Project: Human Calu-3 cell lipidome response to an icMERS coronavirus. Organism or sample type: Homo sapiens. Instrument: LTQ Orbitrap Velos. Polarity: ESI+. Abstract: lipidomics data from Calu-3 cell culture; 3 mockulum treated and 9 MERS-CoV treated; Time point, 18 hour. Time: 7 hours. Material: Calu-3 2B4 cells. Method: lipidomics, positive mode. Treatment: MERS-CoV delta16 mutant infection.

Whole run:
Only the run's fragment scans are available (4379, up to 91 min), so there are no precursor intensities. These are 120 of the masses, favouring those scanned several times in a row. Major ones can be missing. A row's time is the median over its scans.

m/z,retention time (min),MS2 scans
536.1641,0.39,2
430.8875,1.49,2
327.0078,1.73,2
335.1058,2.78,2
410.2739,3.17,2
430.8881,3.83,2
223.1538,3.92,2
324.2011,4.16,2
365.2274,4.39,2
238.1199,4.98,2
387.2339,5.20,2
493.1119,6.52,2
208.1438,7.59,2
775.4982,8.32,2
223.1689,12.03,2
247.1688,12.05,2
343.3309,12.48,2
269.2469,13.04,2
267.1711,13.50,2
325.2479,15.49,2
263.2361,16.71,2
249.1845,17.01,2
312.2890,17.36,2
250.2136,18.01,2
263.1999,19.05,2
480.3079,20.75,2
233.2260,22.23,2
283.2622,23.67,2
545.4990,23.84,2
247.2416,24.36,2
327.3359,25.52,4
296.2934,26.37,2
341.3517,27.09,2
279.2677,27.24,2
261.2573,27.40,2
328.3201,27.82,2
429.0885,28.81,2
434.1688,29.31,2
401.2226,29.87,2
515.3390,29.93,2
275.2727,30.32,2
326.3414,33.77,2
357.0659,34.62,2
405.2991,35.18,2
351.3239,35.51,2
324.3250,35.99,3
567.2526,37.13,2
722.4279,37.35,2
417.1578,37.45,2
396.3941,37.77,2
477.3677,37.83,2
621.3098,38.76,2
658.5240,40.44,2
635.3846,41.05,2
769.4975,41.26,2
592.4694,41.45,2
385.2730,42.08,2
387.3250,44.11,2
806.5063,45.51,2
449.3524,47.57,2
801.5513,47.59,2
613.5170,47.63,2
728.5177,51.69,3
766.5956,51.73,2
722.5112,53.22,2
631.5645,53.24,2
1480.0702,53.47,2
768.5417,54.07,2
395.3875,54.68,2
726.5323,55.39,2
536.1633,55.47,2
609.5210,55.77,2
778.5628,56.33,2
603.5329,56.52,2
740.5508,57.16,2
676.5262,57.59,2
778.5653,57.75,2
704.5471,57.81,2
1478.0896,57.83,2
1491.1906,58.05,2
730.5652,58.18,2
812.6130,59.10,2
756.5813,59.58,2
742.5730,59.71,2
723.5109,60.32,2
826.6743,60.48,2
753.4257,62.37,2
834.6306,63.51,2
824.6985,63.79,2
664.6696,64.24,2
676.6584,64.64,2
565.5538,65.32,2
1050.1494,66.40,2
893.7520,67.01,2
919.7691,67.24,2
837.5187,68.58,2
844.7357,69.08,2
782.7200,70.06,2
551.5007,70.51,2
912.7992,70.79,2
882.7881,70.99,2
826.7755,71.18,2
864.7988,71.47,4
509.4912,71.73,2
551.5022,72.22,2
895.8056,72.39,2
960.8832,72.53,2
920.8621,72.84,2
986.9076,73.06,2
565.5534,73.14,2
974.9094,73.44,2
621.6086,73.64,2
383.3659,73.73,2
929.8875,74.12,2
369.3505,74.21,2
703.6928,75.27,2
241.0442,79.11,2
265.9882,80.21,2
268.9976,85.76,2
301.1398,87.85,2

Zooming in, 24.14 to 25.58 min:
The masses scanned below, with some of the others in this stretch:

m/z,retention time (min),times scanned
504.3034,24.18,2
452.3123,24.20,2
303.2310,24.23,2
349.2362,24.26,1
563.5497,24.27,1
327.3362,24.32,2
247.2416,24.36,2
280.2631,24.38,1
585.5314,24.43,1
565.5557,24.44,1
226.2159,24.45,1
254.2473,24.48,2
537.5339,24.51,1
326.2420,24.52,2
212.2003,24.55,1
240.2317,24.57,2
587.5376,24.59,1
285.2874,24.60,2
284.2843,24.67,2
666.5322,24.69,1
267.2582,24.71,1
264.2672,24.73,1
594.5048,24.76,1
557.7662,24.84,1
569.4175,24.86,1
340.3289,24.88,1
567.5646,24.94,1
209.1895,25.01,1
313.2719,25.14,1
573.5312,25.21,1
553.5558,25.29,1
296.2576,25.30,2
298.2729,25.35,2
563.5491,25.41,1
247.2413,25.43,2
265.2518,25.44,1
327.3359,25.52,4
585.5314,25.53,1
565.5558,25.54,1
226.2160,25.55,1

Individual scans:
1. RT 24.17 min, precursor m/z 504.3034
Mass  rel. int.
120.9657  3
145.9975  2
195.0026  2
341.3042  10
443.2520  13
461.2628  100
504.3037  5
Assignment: Lipid LPE 18:0 (C23H48NO7P, [M+Na]+), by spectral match.
Assigned peaks: 504.3037 = C23H48NNaO7P+ (precursor); 461.2628 = C21H43NaO7P+ loss of C2H5N; 443.2520 = C21H41NaO6P+ loss of C2H7NO; 341.3042 = C21H41O3+; 195.0026 = C3H9NaO6P+; 145.9975 = C2H6NNaO3P+

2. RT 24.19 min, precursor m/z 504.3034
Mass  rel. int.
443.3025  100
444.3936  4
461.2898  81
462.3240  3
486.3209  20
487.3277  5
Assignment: The ion is C23H48NNaO7P+. This scan alone may not settle the call.

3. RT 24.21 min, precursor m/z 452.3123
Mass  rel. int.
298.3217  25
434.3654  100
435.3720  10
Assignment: The ion is C22H47NO6P+. This scan alone may not settle the call. Much of the strong signal is not assigned to this ion.

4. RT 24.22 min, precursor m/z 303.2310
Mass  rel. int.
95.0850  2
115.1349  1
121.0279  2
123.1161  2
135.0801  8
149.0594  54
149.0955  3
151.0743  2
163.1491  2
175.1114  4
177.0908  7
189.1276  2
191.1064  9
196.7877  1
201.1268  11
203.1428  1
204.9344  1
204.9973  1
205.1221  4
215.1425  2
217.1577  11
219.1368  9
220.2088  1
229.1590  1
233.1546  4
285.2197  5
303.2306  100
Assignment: The ion is C20H31O2+. Estimated probability 0.99.
Assigned peaks: 303.2306 = C20H31O2+ (precursor); 219.1368 = C14H19O2+ loss of C6H12; 217.1577 = C15H21O+ loss of C5H10O; 215.1425 = C15H19O+ loss of C5H12O; 205.1221 = C13H17O2+ loss of C7H14; 201.1268 = C14H17O+; 191.1064 = C12H15O2+; 177.0908 = C11H13O2+; 175.1114 = C12H15O+; 149.0955 = C10H13O+; 149.0594 = C9H9O2+; 135.0801 = C9H11O+; 123.1161 = C9H15+

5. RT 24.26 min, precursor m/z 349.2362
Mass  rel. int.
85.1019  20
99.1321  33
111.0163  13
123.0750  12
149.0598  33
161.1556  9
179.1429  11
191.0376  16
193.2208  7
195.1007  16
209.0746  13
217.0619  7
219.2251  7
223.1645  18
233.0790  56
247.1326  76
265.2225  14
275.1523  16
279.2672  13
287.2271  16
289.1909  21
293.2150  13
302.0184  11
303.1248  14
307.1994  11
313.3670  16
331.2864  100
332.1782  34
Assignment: Tentative composition C21H33O4+.

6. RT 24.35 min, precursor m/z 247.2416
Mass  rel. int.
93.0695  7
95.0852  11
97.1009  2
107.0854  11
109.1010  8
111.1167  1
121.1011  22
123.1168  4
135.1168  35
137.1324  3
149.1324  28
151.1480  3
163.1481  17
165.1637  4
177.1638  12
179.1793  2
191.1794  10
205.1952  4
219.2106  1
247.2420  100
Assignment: The ion is C18H31+. Estimated probability 1.00.
Assigned peaks: 247.2420 = C18H31+ (precursor); 205.1952 = C15H25+ loss of C3H6; 191.1794 = C14H23+ loss of C4H8; 179.1793 = C13H23+ loss of C5H8; 177.1638 = C13H21+ loss of C5H10; 165.1637 = C12H21+ loss of C6H10; 163.1481 = C12H19+ loss of C6H12; 151.1480 = C11H19+ loss of C7H12; 149.1324 = C11H17+ loss of C7H14; 137.1324 = C10H17+; 135.1168 = C10H15+; 123.1168 = C9H15+; 121.1011 = C9H13+; 109.1010 = C8H13+; 107.0854 = C8H11+; 97.1009 = C7H13+; 95.0852 = C7H11+; 93.0695 = C7H9+

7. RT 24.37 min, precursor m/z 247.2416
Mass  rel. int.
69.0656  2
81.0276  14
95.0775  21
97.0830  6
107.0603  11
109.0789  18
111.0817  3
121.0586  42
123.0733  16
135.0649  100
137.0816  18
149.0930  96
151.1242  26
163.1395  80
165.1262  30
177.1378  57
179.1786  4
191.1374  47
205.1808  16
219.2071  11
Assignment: The ion is C18H31+. This scan alone may not settle the call. Much of the strong signal is not assigned to this ion.

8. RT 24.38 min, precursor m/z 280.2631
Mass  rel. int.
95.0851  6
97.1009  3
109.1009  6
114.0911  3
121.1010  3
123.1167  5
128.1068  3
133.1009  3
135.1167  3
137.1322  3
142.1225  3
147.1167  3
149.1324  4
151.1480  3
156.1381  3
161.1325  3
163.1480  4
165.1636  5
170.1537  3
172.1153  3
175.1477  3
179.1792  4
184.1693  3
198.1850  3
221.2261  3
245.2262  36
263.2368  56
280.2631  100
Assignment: The ion is C18H34NO+. Estimated probability 1.00.
Assigned peaks: 280.2631 = C18H34NO+ (precursor); 263.2368 = C18H31O+ loss of NH3; 245.2262 = C18H29+ loss of H2O + NH3; 221.2261 = C16H29+ loss of C2H5NO; 198.1850 = C12H24NO+ loss of C6H10; 184.1693 = C11H22NO+ loss of C7H12; 179.1792 = C13H23+; 170.1537 = C10H20NO+; 165.1636 = C12H21+; 163.1480 = C12H19+; 156.1381 = C9H18NO+; 151.1480 = C11H19+; 149.1324 = C11H17+; 147.1167 = C11H15+; 142.1225 = C8H16NO+; 137.1322 = C10H17+; 135.1167 = C10H15+; 133.1009 = C10H13+; 128.1068 = C7H14NO+; 123.1167 = C9H15+; 121.1010 = C9H13+; 114.0911 = C6H12NO+; 109.1009 = C8H13+; 97.1009 = C7H13+; 95.0851 = C7H11+

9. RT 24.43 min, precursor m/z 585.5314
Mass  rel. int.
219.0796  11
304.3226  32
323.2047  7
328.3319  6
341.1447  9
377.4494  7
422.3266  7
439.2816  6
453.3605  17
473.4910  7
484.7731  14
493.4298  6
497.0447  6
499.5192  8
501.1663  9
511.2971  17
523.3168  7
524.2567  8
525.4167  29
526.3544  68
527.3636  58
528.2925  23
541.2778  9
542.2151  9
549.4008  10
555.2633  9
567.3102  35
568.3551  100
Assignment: Tentative composition C36H70N2NaO2+. This ion alone may not settle the call. Much of the strong signal is not assigned to this ion.

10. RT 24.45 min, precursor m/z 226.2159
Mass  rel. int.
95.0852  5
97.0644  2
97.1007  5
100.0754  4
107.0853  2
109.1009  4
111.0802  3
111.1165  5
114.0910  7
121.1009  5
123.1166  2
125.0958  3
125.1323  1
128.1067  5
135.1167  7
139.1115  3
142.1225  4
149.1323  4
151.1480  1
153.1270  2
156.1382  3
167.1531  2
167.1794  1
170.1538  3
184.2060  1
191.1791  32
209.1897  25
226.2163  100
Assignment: The ion is C14H28NO+. Estimated probability 0.92. Likely class: Fatty Acyls.
Assigned peaks: 226.2163 = C14H28NO+ (precursor); 209.1897 = C14H25O+ loss of NH3; 191.1791 = C14H23+ loss of H2O + NH3; 170.1538 = C10H20NO+ loss of C4H8; 167.1794 = C12H23+ loss of C2H5NO; 156.1382 = C9H18NO+ loss of C5H10; 153.1270 = C10H17O+ loss of C4H11N; 149.1323 = C11H17+; 142.1225 = C8H16NO+ loss of C6H12; 139.1115 = C9H15O+ loss of C5H13N; 128.1067 = C7H14NO+ loss of C7H14; 125.0958 = C8H13O+; 123.1166 = C9H15+; 121.1009 = C9H13+; 114.0910 = C6H12NO+; 111.1165 = C8H15+; 111.0802 = C7H11O+; 109.1009 = C8H13+; 107.0853 = C8H11+; 100.0754 = C5H10NO+; 97.1007 = C7H13+; 97.0644 = C6H9O+; 95.0852 = C7H11+

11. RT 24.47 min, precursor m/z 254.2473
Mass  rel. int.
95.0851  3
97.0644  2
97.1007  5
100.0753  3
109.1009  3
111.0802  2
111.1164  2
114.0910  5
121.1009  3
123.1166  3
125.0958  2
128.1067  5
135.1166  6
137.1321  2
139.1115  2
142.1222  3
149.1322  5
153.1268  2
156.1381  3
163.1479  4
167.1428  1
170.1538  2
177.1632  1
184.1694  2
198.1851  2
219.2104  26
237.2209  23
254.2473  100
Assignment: Likely formula C16H31NO ([M+H]+, ion C16H32NO+). Estimated probability 0.91. Likely class: Fatty Acyls.
Assigned peaks: 254.2473 = C16H32NO+ (precursor); 237.2209 = C16H29O+ loss of NH3; 219.2104 = C16H27+ loss of H2O + NH3; 198.1851 = C12H24NO+ loss of C4H8; 184.1694 = C11H22NO+ loss of C5H10; 177.1632 = C13H21+; 170.1538 = C10H20NO+ loss of C6H12; 167.1428 = C11H19O+ loss of C5H13N; 156.1381 = C9H18NO+ loss of C7H14; 153.1268 = C10H17O+; 142.1222 = C8H16NO+; 139.1115 = C9H15O+; 137.1321 = C10H17+; 135.1166 = C10H15+; 128.1067 = C7H14NO+; 125.0958 = C8H13O+; 123.1166 = C9H15+; 121.1009 = C9H13+; 114.0910 = C6H12NO+; 111.1164 = C8H15+; 111.0802 = C7H11O+; 109.1009 = C8H13+; 100.0753 = C5H10NO+; 97.1007 = C7H13+; 97.0644 = C6H9O+; 95.0851 = C7H11+

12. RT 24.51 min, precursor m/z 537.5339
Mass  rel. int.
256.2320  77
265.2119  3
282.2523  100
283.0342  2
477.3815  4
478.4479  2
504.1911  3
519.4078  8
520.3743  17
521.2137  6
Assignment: Tentative composition C34H69N2O2+. This scan alone may not settle the call. Much of the strong signal is not assigned to this ion.

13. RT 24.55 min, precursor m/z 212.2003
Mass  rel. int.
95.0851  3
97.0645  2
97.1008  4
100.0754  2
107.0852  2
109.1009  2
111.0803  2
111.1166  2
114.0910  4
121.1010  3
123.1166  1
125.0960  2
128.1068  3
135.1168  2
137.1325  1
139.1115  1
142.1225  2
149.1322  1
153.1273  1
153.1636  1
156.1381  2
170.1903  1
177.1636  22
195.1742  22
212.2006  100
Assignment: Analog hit: delta-Tridecalactone | CCCCCCCCC1CCCC(=O)O1 | [M+H]+ | delta -0.9840 | +HN -O. 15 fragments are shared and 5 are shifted. So [M+H]+ of C13H25NO. Most simply O replaced by NH (such as acid to amide), position undetermined. Treat the relationship as a lead only.
Assigned peaks: 212.2006 = C13H26NO+ (precursor); 195.1742 = C13H23O+ loss of NH3; 177.1636 = C13H21+ loss of H2O + NH3; 156.1381 = C9H18NO+ loss of C4H8; 153.1273 = C10H17O+ loss of C3H9N; 149.1322 = C11H17+; 142.1225 = C8H16NO+ loss of C5H10; 139.1115 = C9H15O+ loss of C4H11N; 137.1325 = C10H17+ loss of C3H9NO; 135.1168 = C10H15+; 128.1068 = C7H14NO+ loss of C6H12; 125.0960 = C8H13O+ loss of C5H13N; 123.1166 = C9H15+ loss of C4H11NO; 114.0910 = C6H12NO+ loss of C7H14; 111.1166 = C8H15+; 109.1009 = C8H13+; 107.0852 = C8H11+; 100.0754 = C5H10NO+; 97.1008 = C7H13+; 95.0851 = C7H11+

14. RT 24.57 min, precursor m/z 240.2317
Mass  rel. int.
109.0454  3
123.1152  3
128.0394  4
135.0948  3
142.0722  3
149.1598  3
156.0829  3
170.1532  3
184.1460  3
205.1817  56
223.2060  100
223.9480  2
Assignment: The ion is C15H30NO+. Estimated probability 0.91.
Assigned peaks: 223.2060 = C15H27O+ loss of NH3

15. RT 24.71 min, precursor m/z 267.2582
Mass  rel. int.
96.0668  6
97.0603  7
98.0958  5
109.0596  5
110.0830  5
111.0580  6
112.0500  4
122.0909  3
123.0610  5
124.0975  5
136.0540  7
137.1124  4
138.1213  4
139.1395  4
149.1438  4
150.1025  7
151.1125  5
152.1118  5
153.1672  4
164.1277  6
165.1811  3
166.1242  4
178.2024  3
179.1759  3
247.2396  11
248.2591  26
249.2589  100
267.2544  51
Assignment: Formula: undetermined. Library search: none.

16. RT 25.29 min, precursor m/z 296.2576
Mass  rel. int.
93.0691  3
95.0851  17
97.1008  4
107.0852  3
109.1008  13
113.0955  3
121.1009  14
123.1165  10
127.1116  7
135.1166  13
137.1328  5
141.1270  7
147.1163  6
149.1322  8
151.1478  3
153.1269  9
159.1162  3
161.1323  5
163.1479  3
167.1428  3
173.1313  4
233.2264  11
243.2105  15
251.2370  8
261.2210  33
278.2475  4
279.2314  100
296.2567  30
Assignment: The ion is C18H34NO2+. Estimated probability 1.00. Likely class: Fatty Acyls.
Assigned peaks: 296.2567 = C18H34NO2+ (precursor); 279.2314 = C18H31O2+ loss of NH3; 278.2475 = C18H32NO+ loss of H2O; 261.2210 = C18H29O+ loss of H2O + NH3; 251.2370 = C17H31O+ loss of CH3NO; 243.2105 = C18H27+ loss of 2 H2O + NH3; 233.2264 = C17H29+ loss of CH5NO2; 161.1323 = C12H17+; 153.1269 = C10H17O+; 149.1322 = C11H17+; 147.1163 = C11H15+; 141.1270 = C9H17O+; 137.1328 = C10H17+; 135.1166 = C10H15+; 127.1116 = C8H15O+; 123.1165 = C9H15+; 121.1009 = C9H13+; 109.1008 = C8H13+; 97.1008 = C7H13+; 95.0851 = C7H11+

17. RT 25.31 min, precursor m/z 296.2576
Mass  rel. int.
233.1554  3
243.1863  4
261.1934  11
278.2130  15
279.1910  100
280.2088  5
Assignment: The ion is C18H34NO2+. This scan alone may not settle the call. Much of the strong signal is not assigned to this ion.

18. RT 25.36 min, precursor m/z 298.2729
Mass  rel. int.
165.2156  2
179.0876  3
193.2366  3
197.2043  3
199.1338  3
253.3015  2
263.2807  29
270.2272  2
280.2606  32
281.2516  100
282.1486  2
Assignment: The ion is C18H36NO2+. Much of the strong signal is not assigned to this ion.

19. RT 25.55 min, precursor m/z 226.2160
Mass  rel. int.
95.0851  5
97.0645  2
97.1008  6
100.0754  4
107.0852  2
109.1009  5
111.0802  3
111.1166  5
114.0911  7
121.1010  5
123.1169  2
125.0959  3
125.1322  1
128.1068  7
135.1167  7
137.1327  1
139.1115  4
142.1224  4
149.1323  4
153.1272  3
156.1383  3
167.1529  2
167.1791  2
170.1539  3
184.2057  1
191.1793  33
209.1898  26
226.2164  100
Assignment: The ion is C14H28NO+. Estimated probability 0.92.
Assigned peaks: 226.2164 = C14H28NO+ (precursor); 209.1898 = C14H25O+ loss of NH3; 191.1793 = C14H23+ loss of H2O + NH3; 170.1539 = C10H20NO+ loss of C4H8; 167.1791 = C12H23+ loss of C2H5NO; 156.1383 = C9H18NO+ loss of C5H10; 153.1272 = C10H17O+ loss of C4H11N; 149.1323 = C11H17+; 142.1224 = C8H16NO+ loss of C6H12; 139.1115 = C9H15O+ loss of C5H13N; 128.1068 = C7H14NO+ loss of C7H14; 125.1322 = C9H17+; 125.0959 = C8H13O+; 123.1169 = C9H15+; 121.1010 = C9H13+; 114.0911 = C6H12NO+; 111.1166 = C8H15+; 111.0802 = C7H11O+; 109.1009 = C8H13+; 107.0852 = C8H11+; 100.0754 = C5H10NO+; 97.1008 = C7H13+; 97.0645 = C6H9O+; 95.0851 = C7H11+

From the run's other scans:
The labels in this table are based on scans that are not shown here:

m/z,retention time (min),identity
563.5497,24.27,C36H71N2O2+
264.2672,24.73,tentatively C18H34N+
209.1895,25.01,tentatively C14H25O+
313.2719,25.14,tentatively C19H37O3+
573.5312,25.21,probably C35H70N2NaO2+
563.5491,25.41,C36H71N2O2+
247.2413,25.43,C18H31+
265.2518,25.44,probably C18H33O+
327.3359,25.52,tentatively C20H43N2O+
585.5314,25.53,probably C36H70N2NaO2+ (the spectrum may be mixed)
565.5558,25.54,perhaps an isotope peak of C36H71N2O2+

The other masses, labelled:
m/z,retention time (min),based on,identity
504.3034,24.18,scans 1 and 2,"putatively LPE 18:0, C23H48NO7P [M+Na]+"
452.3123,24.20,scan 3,probably C22H47NO6P+ (the spectrum may be mixed)
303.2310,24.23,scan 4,C20H31O2+
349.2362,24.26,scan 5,tentatively C21H33O4+
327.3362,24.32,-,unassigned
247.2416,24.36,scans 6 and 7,C18H31+
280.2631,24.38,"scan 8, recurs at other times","C18H34NO+ (perhaps background, or a peak's tail)"
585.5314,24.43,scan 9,tentatively C36H70N2NaO2+ (the spectrum may be mixed)
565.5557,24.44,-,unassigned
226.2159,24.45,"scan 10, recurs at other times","C14H28NO+ (perhaps background, or a peak's tail)"
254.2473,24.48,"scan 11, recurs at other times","probably C16H31NO [M+H]+ (perhaps background, or a peak's tail)"
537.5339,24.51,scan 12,tentatively C34H69N2O2+ (the spectrum may be mixed)
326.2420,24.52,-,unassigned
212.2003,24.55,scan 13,probably C13H25NO [M+H]+
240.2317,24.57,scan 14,C15H30NO+
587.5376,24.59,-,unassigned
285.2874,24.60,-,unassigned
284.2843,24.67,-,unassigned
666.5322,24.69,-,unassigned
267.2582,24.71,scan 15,unassigned
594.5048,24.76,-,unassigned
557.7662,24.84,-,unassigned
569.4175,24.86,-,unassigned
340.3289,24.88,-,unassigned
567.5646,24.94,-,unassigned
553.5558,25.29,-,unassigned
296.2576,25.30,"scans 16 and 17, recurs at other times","C18H34NO2+ (perhaps background, or a peak's tail)"
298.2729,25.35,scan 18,probably C18H36NO2+ (the spectrum may be mixed)
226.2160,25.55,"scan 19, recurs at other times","C14H28NO+ (perhaps background, or a peak's tail)"